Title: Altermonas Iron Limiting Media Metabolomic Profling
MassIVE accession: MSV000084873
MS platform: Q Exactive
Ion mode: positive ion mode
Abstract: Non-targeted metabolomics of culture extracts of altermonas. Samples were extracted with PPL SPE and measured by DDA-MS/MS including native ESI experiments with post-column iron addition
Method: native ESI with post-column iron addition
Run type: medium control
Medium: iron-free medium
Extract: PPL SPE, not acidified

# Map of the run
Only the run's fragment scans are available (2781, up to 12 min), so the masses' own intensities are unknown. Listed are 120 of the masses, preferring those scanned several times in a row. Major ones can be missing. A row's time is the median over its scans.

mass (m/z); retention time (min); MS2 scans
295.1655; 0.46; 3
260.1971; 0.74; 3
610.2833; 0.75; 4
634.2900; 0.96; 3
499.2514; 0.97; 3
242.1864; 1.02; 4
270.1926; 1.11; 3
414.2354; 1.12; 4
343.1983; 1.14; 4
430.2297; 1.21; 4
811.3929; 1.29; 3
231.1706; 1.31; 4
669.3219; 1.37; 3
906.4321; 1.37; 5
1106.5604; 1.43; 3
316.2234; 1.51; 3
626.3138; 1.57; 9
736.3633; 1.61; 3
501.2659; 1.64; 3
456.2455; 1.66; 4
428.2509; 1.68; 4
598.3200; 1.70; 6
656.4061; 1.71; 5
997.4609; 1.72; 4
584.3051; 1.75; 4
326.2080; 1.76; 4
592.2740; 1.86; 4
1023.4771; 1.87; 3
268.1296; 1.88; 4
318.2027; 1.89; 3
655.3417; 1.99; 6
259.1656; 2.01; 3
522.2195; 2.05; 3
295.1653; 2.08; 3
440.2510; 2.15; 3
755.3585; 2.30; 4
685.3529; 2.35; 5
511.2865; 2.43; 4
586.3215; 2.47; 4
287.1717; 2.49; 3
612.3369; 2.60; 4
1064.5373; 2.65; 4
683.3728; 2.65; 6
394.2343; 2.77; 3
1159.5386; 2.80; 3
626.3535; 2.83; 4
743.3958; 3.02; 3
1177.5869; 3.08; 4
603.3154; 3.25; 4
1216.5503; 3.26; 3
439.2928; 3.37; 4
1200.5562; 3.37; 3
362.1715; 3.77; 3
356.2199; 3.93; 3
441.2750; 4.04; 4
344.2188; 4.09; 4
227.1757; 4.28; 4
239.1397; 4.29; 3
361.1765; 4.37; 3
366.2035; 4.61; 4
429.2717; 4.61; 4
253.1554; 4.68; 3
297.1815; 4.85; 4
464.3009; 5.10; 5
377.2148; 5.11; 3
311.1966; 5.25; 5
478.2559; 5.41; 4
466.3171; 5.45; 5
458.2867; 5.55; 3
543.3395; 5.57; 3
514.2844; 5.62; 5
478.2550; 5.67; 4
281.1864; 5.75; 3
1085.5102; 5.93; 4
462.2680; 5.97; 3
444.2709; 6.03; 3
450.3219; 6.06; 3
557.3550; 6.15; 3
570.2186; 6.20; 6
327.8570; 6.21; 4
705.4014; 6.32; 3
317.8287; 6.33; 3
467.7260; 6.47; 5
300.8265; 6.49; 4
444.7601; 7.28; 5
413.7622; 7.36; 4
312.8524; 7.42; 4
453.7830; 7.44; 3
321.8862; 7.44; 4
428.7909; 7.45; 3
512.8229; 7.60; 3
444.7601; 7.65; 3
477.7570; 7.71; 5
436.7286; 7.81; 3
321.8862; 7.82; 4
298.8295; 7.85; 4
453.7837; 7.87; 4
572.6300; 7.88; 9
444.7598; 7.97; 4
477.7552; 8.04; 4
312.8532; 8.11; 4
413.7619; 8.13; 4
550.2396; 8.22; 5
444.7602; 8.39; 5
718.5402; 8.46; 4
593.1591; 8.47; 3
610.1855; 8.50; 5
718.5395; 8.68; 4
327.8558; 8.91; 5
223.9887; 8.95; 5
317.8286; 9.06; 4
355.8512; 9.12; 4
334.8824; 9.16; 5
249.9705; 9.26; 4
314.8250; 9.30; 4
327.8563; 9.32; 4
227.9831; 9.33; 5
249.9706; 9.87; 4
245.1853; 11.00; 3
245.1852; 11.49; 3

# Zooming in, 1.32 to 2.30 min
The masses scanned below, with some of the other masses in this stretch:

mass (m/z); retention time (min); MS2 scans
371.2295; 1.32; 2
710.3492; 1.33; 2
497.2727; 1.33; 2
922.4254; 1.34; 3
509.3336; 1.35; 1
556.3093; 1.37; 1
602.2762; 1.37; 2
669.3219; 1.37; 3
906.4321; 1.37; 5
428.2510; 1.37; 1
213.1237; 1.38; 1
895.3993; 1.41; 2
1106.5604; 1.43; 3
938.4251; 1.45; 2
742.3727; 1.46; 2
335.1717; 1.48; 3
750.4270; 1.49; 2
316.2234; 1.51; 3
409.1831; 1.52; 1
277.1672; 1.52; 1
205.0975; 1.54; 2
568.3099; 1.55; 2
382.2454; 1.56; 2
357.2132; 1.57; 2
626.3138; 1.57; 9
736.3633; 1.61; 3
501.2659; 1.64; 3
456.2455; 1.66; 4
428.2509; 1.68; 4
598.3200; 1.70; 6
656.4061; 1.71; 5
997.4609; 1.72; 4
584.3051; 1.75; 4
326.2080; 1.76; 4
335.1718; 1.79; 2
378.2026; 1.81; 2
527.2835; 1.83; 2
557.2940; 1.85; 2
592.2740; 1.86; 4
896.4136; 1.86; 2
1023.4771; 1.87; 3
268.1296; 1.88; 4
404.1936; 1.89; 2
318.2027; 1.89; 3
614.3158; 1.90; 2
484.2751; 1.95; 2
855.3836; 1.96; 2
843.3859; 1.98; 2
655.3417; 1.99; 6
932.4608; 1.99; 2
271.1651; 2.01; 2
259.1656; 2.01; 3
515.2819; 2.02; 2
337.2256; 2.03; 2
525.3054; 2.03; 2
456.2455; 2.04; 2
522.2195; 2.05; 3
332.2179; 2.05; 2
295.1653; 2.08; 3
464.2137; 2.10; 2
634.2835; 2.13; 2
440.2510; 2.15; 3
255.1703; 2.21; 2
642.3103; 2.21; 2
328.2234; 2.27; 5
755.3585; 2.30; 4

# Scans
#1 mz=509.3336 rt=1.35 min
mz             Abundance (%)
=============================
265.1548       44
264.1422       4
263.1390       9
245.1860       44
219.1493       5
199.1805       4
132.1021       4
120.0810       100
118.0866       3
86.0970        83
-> Tentatively CCCCC(NC(=O)C(CC(C)C)NC(=O)C(Cc1ccccc1)NC(=O)OC(C)(C)C)C(=O)O or a related isomer (C26H41N3O6, [M+NH4]+). Confidence 0.50.
Fragment ions:
m/z 265.1548 C14H21N2O3+
m/z 263.1390 C14H19N2O3+
m/z 245.1860 C12H25N2O3+
m/z 219.1493 C13H19N2O+
m/z 120.0810 C8H10N+
m/z 86.0970 C5H12N+

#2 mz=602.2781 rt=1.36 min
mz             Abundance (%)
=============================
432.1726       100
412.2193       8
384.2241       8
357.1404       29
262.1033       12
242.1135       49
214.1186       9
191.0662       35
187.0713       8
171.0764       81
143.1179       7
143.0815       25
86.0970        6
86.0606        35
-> C24H40N7O11+; most likely C24H39N7O11 as [M+H]+. No structure assigned. Confidence 0.99.
Fragment ions:
m/z 432.1726 C16H26N5O9+
m/z 262.1033 C9H16N3O6+
m/z 242.1135 C10H16N3O4+
m/z 214.1186 C9H16N3O3+
m/z 191.0662 C6H11N2O5+
m/z 187.0713 C7H11N2O4+
m/z 171.0764 C7H11N2O3+
m/z 143.1179 C7H15N2O+
m/z 143.0815 C6H11N2O2+
m/z 86.0970 C5H12N+
m/z 86.0606 C4H8NO+

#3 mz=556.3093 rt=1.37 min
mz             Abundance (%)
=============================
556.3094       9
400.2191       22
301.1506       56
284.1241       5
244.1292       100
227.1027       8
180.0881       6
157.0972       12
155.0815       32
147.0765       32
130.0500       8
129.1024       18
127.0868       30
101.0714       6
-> C24H42N7O8+; most likely C24H41N7O8 as [M+H]+. No structure assigned. Confidence 0.97.
Fragment ions:
m/z 556.3094 precursor
m/z 400.2191 C17H30N5O6+
m/z 301.1506 C12H21N4O5+
m/z 284.1241 C12H18N3O5+
m/z 244.1292 C10H18N3O4+
m/z 227.1027 C10H15N2O4+
m/z 180.0881 C7H10N5O+
m/z 157.0972 C7H13N2O2+
m/z 155.0815 C7H11N2O2+
m/z 147.0765 C5H11N2O3+
m/z 130.0500 C5H8NO3+
m/z 129.1024 C6H13N2O+
m/z 127.0868 C6H11N2O+
m/z 101.0714 C4H9N2O+

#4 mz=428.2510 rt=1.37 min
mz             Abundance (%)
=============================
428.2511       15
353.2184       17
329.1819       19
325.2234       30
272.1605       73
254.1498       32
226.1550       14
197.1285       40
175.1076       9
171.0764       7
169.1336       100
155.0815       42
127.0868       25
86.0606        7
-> C19H34N5O6+; most likely C19H33N5O6 as [M+H]+. No structure assigned. Confidence 0.97.
Fragment ions:
m/z 428.2511 precursor
m/z 353.2184 C17H29N4O4+
m/z 329.1819 C14H25N4O5+
m/z 325.2234 C16H29N4O3+
m/z 272.1605 C12H22N3O4+
m/z 254.1498 C12H20N3O3+
m/z 226.1550 C11H20N3O2+
m/z 197.1285 C10H17N2O2+
m/z 175.1076 C7H15N2O3+
m/z 171.0764 C7H11N2O3+
m/z 169.1336 C9H17N2O+
m/z 155.0815 C7H11N2O2+
m/z 127.0868 C6H11N2O+
m/z 86.0606 C4H8NO+
Ranked candidates for C19H33N5O6 [M+H]+:
CC(C)C(N)C(=O)NCC(=O)N1CCCC1C(=O)NC(C(=O)NCC(=O)O)C(C)C (in silico): 16%
CC(C)C(N)C(=O)N1CCCC1C(=O)NCC(=O)NC(C(=O)NCC(=O)O)C(C)C: 5%
none of these: 79%

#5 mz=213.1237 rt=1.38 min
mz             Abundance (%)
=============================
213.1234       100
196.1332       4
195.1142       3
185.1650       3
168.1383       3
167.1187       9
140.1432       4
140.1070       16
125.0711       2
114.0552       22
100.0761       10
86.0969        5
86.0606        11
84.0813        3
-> The ion is C10H17N2O3+. Confidence 1.00.
Fragment ions:
m/z 213.1234 precursor
m/z 167.1187 C9H15N2O+
m/z 140.1070 C8H14NO+
m/z 125.0711 C6H9N2O+
m/z 114.0552 C5H8NO2+
m/z 100.0761 C5H10NO+
m/z 86.0969 C5H12N+
m/z 86.0606 C4H8NO+
m/z 84.0813 C5H10N+
Ranked candidates for C10H16N2O3 [M+H]+:
CC(C)C1NC(=O)C2CC(O)CN2C1=O: 18%
CC(C)C1NC(=O)C2C(O)CCN2C1=O: 9%
staphyloamide B, CC(C)C1NC(=O)C2(O)CCCN2C1=O: 5%
CC(C)C1N=C(O)C2CCC(O)N2C1=O (in silico): 4%
none of these: 64%

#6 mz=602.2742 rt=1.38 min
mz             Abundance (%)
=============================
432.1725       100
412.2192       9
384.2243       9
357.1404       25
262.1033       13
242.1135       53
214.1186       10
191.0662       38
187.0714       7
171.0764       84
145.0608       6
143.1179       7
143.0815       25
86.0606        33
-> Low-mass fragments fit 171.0764 C7H11N2O3+, 145.0608 C5H9N2O3+, 143.0815 C6H11N2O2+, 86.0606 C4H8NO+.

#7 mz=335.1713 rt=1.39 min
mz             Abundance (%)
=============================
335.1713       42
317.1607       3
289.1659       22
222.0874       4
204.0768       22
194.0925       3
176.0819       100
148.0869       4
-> The ion is C16H23N4O4+. Confidence 1.00. Class: Carboxylic acids and derivatives.
Fragment ions:
m/z 335.1713 precursor
m/z 289.1659 C15H21N4O2+
m/z 204.0768 C10H10N3O2+
m/z 176.0819 C9H10N3O+
m/z 148.0869 C8H10N3+

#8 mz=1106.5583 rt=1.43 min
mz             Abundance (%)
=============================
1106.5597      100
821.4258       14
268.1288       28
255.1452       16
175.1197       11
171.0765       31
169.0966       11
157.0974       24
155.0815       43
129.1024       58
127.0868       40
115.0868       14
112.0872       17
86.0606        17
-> Low-mass fragments fit 171.0765 C7H11N2O3+, 157.0974 C7H13N2O2+, 129.1024 C6H13N2O+, 127.0868 C6H11N2O+, 115.0868 C5H11N2O+, 112.0872 C5H10N3+, 86.0606 C4H8NO+.

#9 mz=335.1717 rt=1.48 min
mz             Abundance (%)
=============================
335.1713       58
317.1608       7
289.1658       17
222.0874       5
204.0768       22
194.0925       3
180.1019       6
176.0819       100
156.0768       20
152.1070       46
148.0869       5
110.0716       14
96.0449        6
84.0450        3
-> The ion is C16H23N4O4+. Confidence 0.99.
Fragment ions:
m/z 335.1713 precursor
m/z 317.1608 C16H21N4O3+
m/z 289.1658 C15H21N4O2+
m/z 222.0874 C10H12N3O3+
m/z 204.0768 C10H10N3O2+
m/z 180.1019 C10H14NO2+
m/z 176.0819 C9H10N3O+
m/z 156.0768 C6H10N3O2+
m/z 152.1070 C9H14NO+
m/z 148.0869 C8H10N3+
m/z 110.0716 C5H8N3+
m/z 96.0449 C5H6NO+

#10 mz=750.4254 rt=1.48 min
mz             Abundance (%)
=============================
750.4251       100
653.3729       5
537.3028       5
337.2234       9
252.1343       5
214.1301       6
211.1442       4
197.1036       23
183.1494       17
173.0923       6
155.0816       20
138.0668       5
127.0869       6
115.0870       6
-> C33H56N11O9+; most likely C33H55N11O9 as [M+H]+. No structure assigned. Confidence 0.83.
Fragment ions:
m/z 750.4251 precursor
m/z 653.3729 C28H49N10O8+
m/z 537.3028 C25H41N6O7+
m/z 252.1343 C12H18N3O3+
m/z 214.1301 C8H16N5O2+
m/z 211.1442 C11H19N2O2+
m/z 197.1036 C8H13N4O2+
m/z 183.1494 C10H19N2O+
m/z 173.0923 C7H13N2O3+
m/z 155.0816 C7H11N2O2+
m/z 138.0668 C6H8N3O+
m/z 127.0869 C6H11N2O+
m/z 115.0870 C5H11N2O+

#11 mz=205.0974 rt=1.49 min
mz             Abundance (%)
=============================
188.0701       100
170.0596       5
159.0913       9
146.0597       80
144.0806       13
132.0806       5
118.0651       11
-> Putatively Tryptophan (C11H12N2O2, [M+H]+): NC(Cc1c[nH]c2ccccc12)C(=O)O The spectrum does not separate it from O=C(O)CNCc1c[nH]c2ccccc12.
Fragment ions:
m/z 188.0701 C11H10NO2+
m/z 170.0596 C11H8NO+
m/z 159.0913 C10H11N2+
m/z 146.0597 C9H8NO+
m/z 144.0806 C10H10N+
m/z 132.0806 C9H10N+
m/z 118.0651 C8H8N+

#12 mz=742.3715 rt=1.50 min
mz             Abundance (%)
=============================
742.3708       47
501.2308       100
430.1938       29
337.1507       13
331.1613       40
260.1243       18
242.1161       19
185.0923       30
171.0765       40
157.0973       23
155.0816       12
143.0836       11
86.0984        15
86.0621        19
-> Low-mass fragments fit 171.0765 C7H11N2O3+, 157.0973 C7H13N2O2+, 155.0816 C7H11N2O2+.

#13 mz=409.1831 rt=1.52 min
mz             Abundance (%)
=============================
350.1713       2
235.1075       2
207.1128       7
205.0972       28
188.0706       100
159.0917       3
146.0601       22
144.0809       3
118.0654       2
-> Best ion formula, uncertain: C19H30NaO8+. The call may need more than this one scan. Some main peaks are unassigned, so the spectrum may be mixed.

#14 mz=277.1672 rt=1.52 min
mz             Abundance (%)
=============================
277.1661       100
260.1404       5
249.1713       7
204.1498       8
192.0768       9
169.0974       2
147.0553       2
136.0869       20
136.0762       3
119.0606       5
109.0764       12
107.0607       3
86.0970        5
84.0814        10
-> Ranked ion formulas (unconfirmed): C14H21N4O2+, score 0.82. The first would be C14H20N4O2 as [M+H]+. Assuming C14H21N4O2+: fragment formulas: 260.1404 C14H18N3O2+, 249.1713 C13H21N4O+, 204.1498 C12H18N3+, 192.0768 C9H10N3O2+, 169.0974 C8H13N2O2+, 147.0553 C8H7N2O+, 136.0869 C7H10N3+, 136.0762 C8H10NO+, 119.0606 C7H7N2+, 109.0764 C6H9N2+, 107.0607 C6H7N2+, 86.0970 C5H12N+, 84.0814 C5H10N+. Mass differences fit NH3 to 260.1404, CO to 249.1713.

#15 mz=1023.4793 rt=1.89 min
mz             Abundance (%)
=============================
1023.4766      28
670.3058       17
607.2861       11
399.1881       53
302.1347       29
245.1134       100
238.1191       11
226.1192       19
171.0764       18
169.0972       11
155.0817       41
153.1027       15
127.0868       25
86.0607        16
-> Low-mass fragments fit 171.0764 C7H11N2O3+, 155.0817 C7H11N2O2+, 153.1027 C8H13N2O+, 127.0868 C6H11N2O+, 86.0607 C4H8NO+.

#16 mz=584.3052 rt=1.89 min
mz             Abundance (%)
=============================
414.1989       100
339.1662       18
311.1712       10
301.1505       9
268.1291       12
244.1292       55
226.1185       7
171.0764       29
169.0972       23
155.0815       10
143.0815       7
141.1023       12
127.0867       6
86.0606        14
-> Best ion formula, uncertain: C25H42N7O9+. Confidence 0.64.
Fragment ions:
m/z 414.1989 C17H28N5O7+
m/z 268.1291 C12H18N3O4+
m/z 244.1292 C10H18N3O4+
m/z 226.1185 C10H16N3O3+
m/z 171.0764 C7H11N2O3+
m/z 169.0972 C8H13N2O2+
m/z 155.0815 C7H11N2O2+
m/z 143.0815 C6H11N2O2+
m/z 141.1023 C7H13N2O+
m/z 127.0867 C6H11N2O+
m/z 86.0606 C4H8NO+

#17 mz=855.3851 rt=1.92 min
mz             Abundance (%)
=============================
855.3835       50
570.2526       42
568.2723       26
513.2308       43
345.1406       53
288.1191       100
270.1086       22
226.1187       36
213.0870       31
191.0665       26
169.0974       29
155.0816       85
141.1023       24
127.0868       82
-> Low-mass fragments fit 169.0974 C8H13N2O2+, 155.0816 C7H11N2O2+, 141.1023 C7H13N2O+, 127.0868 C6H11N2O+.

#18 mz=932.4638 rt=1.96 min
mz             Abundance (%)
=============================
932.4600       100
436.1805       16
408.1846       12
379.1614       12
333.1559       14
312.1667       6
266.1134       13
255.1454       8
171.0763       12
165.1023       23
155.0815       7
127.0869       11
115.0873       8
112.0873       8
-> Low-mass fragments fit 171.0763 C7H11N2O3+, 127.0869 C6H11N2O+, 115.0873 C5H11N2O+.

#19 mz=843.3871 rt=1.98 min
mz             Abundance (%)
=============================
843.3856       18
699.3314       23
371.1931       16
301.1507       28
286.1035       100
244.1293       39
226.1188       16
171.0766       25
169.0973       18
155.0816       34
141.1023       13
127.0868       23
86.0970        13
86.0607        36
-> Low-mass fragments fit 171.0766 C7H11N2O3+, 169.0973 C8H13N2O2+, 155.0816 C7H11N2O2+, 141.1023 C7H13N2O+, 127.0868 C6H11N2O+, 86.0970 C5H12N+, 86.0607 C4H8NO+.

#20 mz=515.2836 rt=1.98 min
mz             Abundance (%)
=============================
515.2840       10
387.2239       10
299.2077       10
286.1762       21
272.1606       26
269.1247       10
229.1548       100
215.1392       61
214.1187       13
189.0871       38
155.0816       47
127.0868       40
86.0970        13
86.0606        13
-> C22H39N6O8+; most likely C22H38N6O8 as [M+H]+. No structure assigned. This scan alone may not settle the call. Confidence 0.72.
Fragment ions:
m/z 515.2840 precursor
m/z 387.2239 C17H31N4O6+
m/z 299.2077 C14H27N4O3+
m/z 286.1762 C13H24N3O4+
m/z 272.1606 C12H22N3O4+
m/z 229.1548 C11H21N2O3+
m/z 215.1392 C10H19N2O3+
m/z 214.1187 C9H16N3O3+
m/z 189.0871 C7H13N2O4+
m/z 155.0816 C7H11N2O2+
m/z 127.0868 C6H11N2O+
m/z 86.0970 C5H12N+
m/z 86.0606 C4H8NO+

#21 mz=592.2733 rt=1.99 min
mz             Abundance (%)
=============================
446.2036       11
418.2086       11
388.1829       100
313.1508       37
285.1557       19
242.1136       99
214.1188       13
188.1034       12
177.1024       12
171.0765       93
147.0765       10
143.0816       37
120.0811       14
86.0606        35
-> C26H38N7O9+; most likely C26H37N7O9 as [M+H]+. No structure assigned. Confidence 0.82.
Fragment ions:
m/z 446.2036 C21H28N5O6+
m/z 388.1829 C15H26N5O7+
m/z 242.1136 C10H16N3O4+
m/z 214.1188 C9H16N3O3+
m/z 188.1034 C7H14N3O3+
m/z 177.1024 C10H13N2O+
m/z 171.0765 C7H11N2O3+
m/z 147.0765 C5H11N2O3+
m/z 143.0816 C6H11N2O2+
m/z 120.0811 C8H10N+
m/z 86.0606 C4H8NO+
Ranked candidates for C26H37N7O9 [M+H]+:
CC(NC(=O)CNC(=O)C1CC(O)CN1C(=O)C(Cc1ccccc1)NC(=O)CN)C(=O)NC(C)C(=O)NCC(=O)O (in silico): 15%
none of these: 85%

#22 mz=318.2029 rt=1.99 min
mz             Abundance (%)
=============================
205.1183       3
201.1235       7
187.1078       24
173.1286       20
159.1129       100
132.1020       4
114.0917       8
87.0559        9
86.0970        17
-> C14H28N3O5+; most likely C14H27N3O5 as [M+H]+. No structure assigned. Confidence 0.98.
Fragment ions:
m/z 201.1235 C9H17N2O3+
m/z 187.1078 C8H15N2O3+
m/z 173.1286 C8H17N2O2+
m/z 159.1129 C7H15N2O2+
m/z 132.1020 C6H14NO2+
m/z 114.0917 C6H12NO+
m/z 87.0559 C3H7N2O+
m/z 86.0970 C5H12N+
Ranked candidates for C14H27N3O5 [M+H]+:
Ser-Val-Leu, CC(C)CC(NC(=O)C(NC(=O)C(N)CO)C(C)C)C(=O)O: 25%
Ser-Val-Ile, CCC(C)C(NC(=O)C(NC(=O)C(N)CO)C(C)C)C(=O)O: 12%
none of these: 63%

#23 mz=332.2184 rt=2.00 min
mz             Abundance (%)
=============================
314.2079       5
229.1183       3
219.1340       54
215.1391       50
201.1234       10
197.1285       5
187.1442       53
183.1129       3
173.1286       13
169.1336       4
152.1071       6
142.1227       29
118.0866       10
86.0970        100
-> Tentatively Ile-Thr-Val, CCC(C)C(N)C(=O)NC(C(=O)NC(C(=O)O)C(C)C)C(C)O or a related isomer (C15H29N3O5, [M+H]+). Confidence 0.52.
Fragment ions:
m/z 314.2079 C15H28N3O4+
m/z 219.1340 C9H19N2O4+
m/z 215.1391 C10H19N2O3+
m/z 201.1234 C9H17N2O3+
m/z 197.1285 C10H17N2O2+
m/z 187.1442 C9H19N2O2+
m/z 173.1286 C8H17N2O2+
m/z 152.1071 C9H14NO+
m/z 142.1227 C8H16NO+
m/z 118.0866 C5H12NO2+
m/z 86.0970 C5H12N+
Ranked candidates for C15H29N3O5 [M+H]+:
Ile-Thr-Val, CCC(C)C(N)C(=O)NC(C(=O)NC(C(=O)O)C(C)C)C(C)O: 41%
Leu-Thr-Val, CC(C)CC(N)C(=O)NC(C(=O)NC(C(=O)O)C(C)C)C(C)O: 7%
none of these: 52%

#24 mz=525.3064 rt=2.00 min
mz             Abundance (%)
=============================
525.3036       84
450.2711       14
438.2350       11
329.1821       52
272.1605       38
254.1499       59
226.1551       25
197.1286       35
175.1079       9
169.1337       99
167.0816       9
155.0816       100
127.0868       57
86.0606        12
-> C24H41N6O7+; most likely C24H40N6O7 as [M+H]+. No structure assigned. Confidence 0.81. Class: Polypeptides. This scan alone may not settle the call.
Fragment ions:
m/z 525.3036 precursor
m/z 450.2711 C22H36N5O5+
m/z 438.2350 C20H32N5O6+
m/z 329.1821 C14H25N4O5+
m/z 272.1605 C12H22N3O4+
m/z 254.1499 C12H20N3O3+
m/z 226.1551 C11H20N3O2+
m/z 197.1286 C10H17N2O2+
m/z 175.1079 C7H15N2O3+
m/z 169.1337 C9H17N2O+
m/z 167.0816 C8H11N2O2+
m/z 155.0816 C7H11N2O2+
m/z 127.0868 C6H11N2O+
m/z 86.0606 C4H8NO+
Ranked candidates for C24H40N6O7 [M+H]+:
CC(C)C(NC(=O)C1CCCN1)C(=O)NCC(=O)N1CCCC1C(=O)NC(C(=O)NCC(=O)O)C(C)C (in silico): 17%
none of these: 83%

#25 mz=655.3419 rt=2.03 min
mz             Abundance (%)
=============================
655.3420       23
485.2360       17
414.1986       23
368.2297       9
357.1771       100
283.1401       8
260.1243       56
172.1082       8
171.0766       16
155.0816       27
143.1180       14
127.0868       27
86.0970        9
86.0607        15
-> Best ion formula, uncertain: C28H47N8O10+. Confidence 0.58.
Fragment ions:
m/z 655.3420 precursor
m/z 485.2360 C20H33N6O8+
m/z 414.1986 C17H28N5O7+
m/z 260.1243 C10H18N3O5+
m/z 172.1082 C7H14N3O2+
m/z 171.0766 C7H11N2O3+
m/z 155.0816 C7H11N2O2+
m/z 143.1180 C7H15N2O+
m/z 127.0868 C6H11N2O+
m/z 86.0970 C5H12N+
m/z 86.0607 C4H8NO+

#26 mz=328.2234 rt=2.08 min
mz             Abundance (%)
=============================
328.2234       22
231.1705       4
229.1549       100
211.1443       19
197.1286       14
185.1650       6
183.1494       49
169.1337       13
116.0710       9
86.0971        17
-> C16H30N3O4+; most likely C16H29N3O4 as [M+H]+. No structure assigned. Confidence 0.97. Class: Carboxylic acids and derivatives.
Fragment ions:
m/z 328.2234 precursor
m/z 231.1705 C11H23N2O3+
m/z 229.1549 C11H21N2O3+
m/z 211.1443 C11H19N2O2+
m/z 197.1286 C10H17N2O2+
m/z 185.1650 C10H21N2O+
m/z 183.1494 C10H19N2O+
m/z 169.1337 C9H17N2O+
m/z 116.0710 C5H10NO2+
m/z 86.0971 C5H12N+

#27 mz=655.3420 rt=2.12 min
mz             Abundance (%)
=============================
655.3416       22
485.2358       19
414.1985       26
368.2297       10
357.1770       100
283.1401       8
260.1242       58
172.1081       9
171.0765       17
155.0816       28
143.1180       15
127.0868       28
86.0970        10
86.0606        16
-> Best ion formula, uncertain: C28H47N8O10+. Confidence 0.58.
Fragment ions:
m/z 655.3416 precursor
m/z 485.2358 C20H33N6O8+
m/z 414.1985 C17H28N5O7+
m/z 260.1242 C10H18N3O5+
m/z 172.1081 C7H14N3O2+
m/z 171.0765 C7H11N2O3+
m/z 155.0816 C7H11N2O2+
m/z 143.1180 C7H15N2O+
m/z 127.0868 C6H11N2O+
m/z 86.0970 C5H12N+
m/z 86.0606 C4H8NO+

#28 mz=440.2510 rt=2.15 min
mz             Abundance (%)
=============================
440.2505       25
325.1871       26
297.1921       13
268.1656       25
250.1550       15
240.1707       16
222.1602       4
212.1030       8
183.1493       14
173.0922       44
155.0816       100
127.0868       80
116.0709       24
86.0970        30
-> Tentatively CC(C)CC(NC(=O)C1CCCN1C(=O)CN)C(=O)NCC(=O)N1CCCC1C(=O)O or a related isomer (C20H33N5O6, [M+H]+). Confidence 0.56.
Fragment ions:
m/z 440.2505 precursor
m/z 325.1871 C15H25N4O4+
m/z 297.1921 C14H25N4O3+
m/z 268.1656 C13H22N3O3+
m/z 250.1550 C13H20N3O2+
m/z 240.1707 C12H22N3O2+
m/z 212.1030 C9H14N3O3+
m/z 183.1493 C10H19N2O+
m/z 173.0922 C7H13N2O3+
m/z 155.0816 C7H11N2O2+
m/z 127.0868 C6H11N2O+
m/z 116.0709 C5H10NO2+
m/z 86.0970 C5H12N+

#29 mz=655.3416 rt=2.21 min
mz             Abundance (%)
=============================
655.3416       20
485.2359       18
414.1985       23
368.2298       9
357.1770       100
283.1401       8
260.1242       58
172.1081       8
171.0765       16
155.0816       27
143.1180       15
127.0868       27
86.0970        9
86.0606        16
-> Best ion formula, uncertain: C28H47N8O10+. Confidence 0.58.
Fragment ions:
m/z 655.3416 precursor
m/z 485.2359 C20H33N6O8+
m/z 414.1985 C17H28N5O7+
m/z 260.1242 C10H18N3O5+
m/z 172.1081 C7H14N3O2+
m/z 171.0765 C7H11N2O3+
m/z 155.0816 C7H11N2O2+
m/z 143.1180 C7H15N2O+
m/z 127.0868 C6H11N2O+
m/z 86.0970 C5H12N+
m/z 86.0606 C4H8NO+

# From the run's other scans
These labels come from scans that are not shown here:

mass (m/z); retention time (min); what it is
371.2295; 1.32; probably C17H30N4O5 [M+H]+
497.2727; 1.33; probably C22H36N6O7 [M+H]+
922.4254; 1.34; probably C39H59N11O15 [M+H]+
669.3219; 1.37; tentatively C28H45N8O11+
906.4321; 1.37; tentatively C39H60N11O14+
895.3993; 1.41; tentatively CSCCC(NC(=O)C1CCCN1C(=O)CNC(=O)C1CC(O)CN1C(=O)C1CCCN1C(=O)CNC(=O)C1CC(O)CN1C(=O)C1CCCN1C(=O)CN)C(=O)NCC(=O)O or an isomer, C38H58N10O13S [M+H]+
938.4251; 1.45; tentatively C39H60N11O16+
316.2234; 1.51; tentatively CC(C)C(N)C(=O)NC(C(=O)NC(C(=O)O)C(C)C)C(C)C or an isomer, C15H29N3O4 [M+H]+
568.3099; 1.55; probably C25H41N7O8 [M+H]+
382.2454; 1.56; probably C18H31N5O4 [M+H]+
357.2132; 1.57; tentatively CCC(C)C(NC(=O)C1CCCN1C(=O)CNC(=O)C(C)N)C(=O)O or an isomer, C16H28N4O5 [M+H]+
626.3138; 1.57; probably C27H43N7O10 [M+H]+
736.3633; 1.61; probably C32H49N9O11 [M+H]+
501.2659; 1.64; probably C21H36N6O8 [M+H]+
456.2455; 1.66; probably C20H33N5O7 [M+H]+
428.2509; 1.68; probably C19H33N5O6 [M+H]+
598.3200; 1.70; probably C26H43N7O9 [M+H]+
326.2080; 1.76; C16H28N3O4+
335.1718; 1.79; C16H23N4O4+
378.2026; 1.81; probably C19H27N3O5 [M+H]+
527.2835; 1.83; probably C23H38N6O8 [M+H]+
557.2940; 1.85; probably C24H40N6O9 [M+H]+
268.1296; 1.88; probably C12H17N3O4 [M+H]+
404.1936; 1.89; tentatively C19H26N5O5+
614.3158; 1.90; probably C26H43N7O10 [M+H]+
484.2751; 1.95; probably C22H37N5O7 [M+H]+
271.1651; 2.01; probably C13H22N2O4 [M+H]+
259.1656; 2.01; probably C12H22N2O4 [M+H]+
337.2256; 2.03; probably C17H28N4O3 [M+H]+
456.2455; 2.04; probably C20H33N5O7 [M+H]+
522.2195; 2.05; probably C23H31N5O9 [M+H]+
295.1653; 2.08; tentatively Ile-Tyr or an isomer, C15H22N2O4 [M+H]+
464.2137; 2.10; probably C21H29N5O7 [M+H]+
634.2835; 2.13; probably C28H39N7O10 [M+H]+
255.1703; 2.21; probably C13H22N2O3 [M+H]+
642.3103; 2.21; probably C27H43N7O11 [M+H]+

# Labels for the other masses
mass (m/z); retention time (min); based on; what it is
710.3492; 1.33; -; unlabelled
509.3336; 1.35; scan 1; tentatively CCCCC(NC(=O)C(CC(C)C)NC(=O)C(Cc1ccccc1)NC(=O)OC(C)(C)C)C(=O)O or an isomer, C26H41N3O6 [M+NH4]+
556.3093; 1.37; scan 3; probably C24H41N7O8 [M+H]+
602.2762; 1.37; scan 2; probably C24H39N7O11 [M+H]+
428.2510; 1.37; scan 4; probably C19H33N5O6 [M+H]+
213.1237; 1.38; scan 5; C10H17N2O3+
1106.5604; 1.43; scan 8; unlabelled
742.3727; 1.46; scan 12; unlabelled
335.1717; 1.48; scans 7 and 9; C16H23N4O4+
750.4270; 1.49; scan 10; probably C33H55N11O9 [M+H]+
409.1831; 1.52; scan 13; tentatively C19H30NaO8+ (the spectrum may be mixed)
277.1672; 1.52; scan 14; unlabelled
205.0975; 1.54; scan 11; putatively Tryptophan or an isomer, C11H12N2O2 [M+H]+
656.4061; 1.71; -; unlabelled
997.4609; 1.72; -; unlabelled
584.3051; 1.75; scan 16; tentatively C25H42N7O9+
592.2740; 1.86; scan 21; probably C26H37N7O9 [M+H]+
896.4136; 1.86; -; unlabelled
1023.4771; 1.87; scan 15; unlabelled
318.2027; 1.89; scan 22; probably C14H27N3O5 [M+H]+
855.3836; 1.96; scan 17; unlabelled
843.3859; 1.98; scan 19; unlabelled
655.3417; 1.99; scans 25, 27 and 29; tentatively C28H47N8O10+
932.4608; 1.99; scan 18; unlabelled
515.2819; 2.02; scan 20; probably C22H38N6O8 [M+H]+
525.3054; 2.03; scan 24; probably C24H40N6O7 [M+H]+
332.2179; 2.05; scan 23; tentatively Ile-Thr-Val or an isomer, C15H29N3O5 [M+H]+
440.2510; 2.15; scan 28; tentatively CC(C)CC(NC(=O)C1CCCN1C(=O)CN)C(=O)NCC(=O)N1CCCC1C(=O)O or an isomer, C20H33N5O6 [M+H]+
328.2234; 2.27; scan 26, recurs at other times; probably C16H29N3O4 [M+H]+ (perhaps background, or a peak's tail)
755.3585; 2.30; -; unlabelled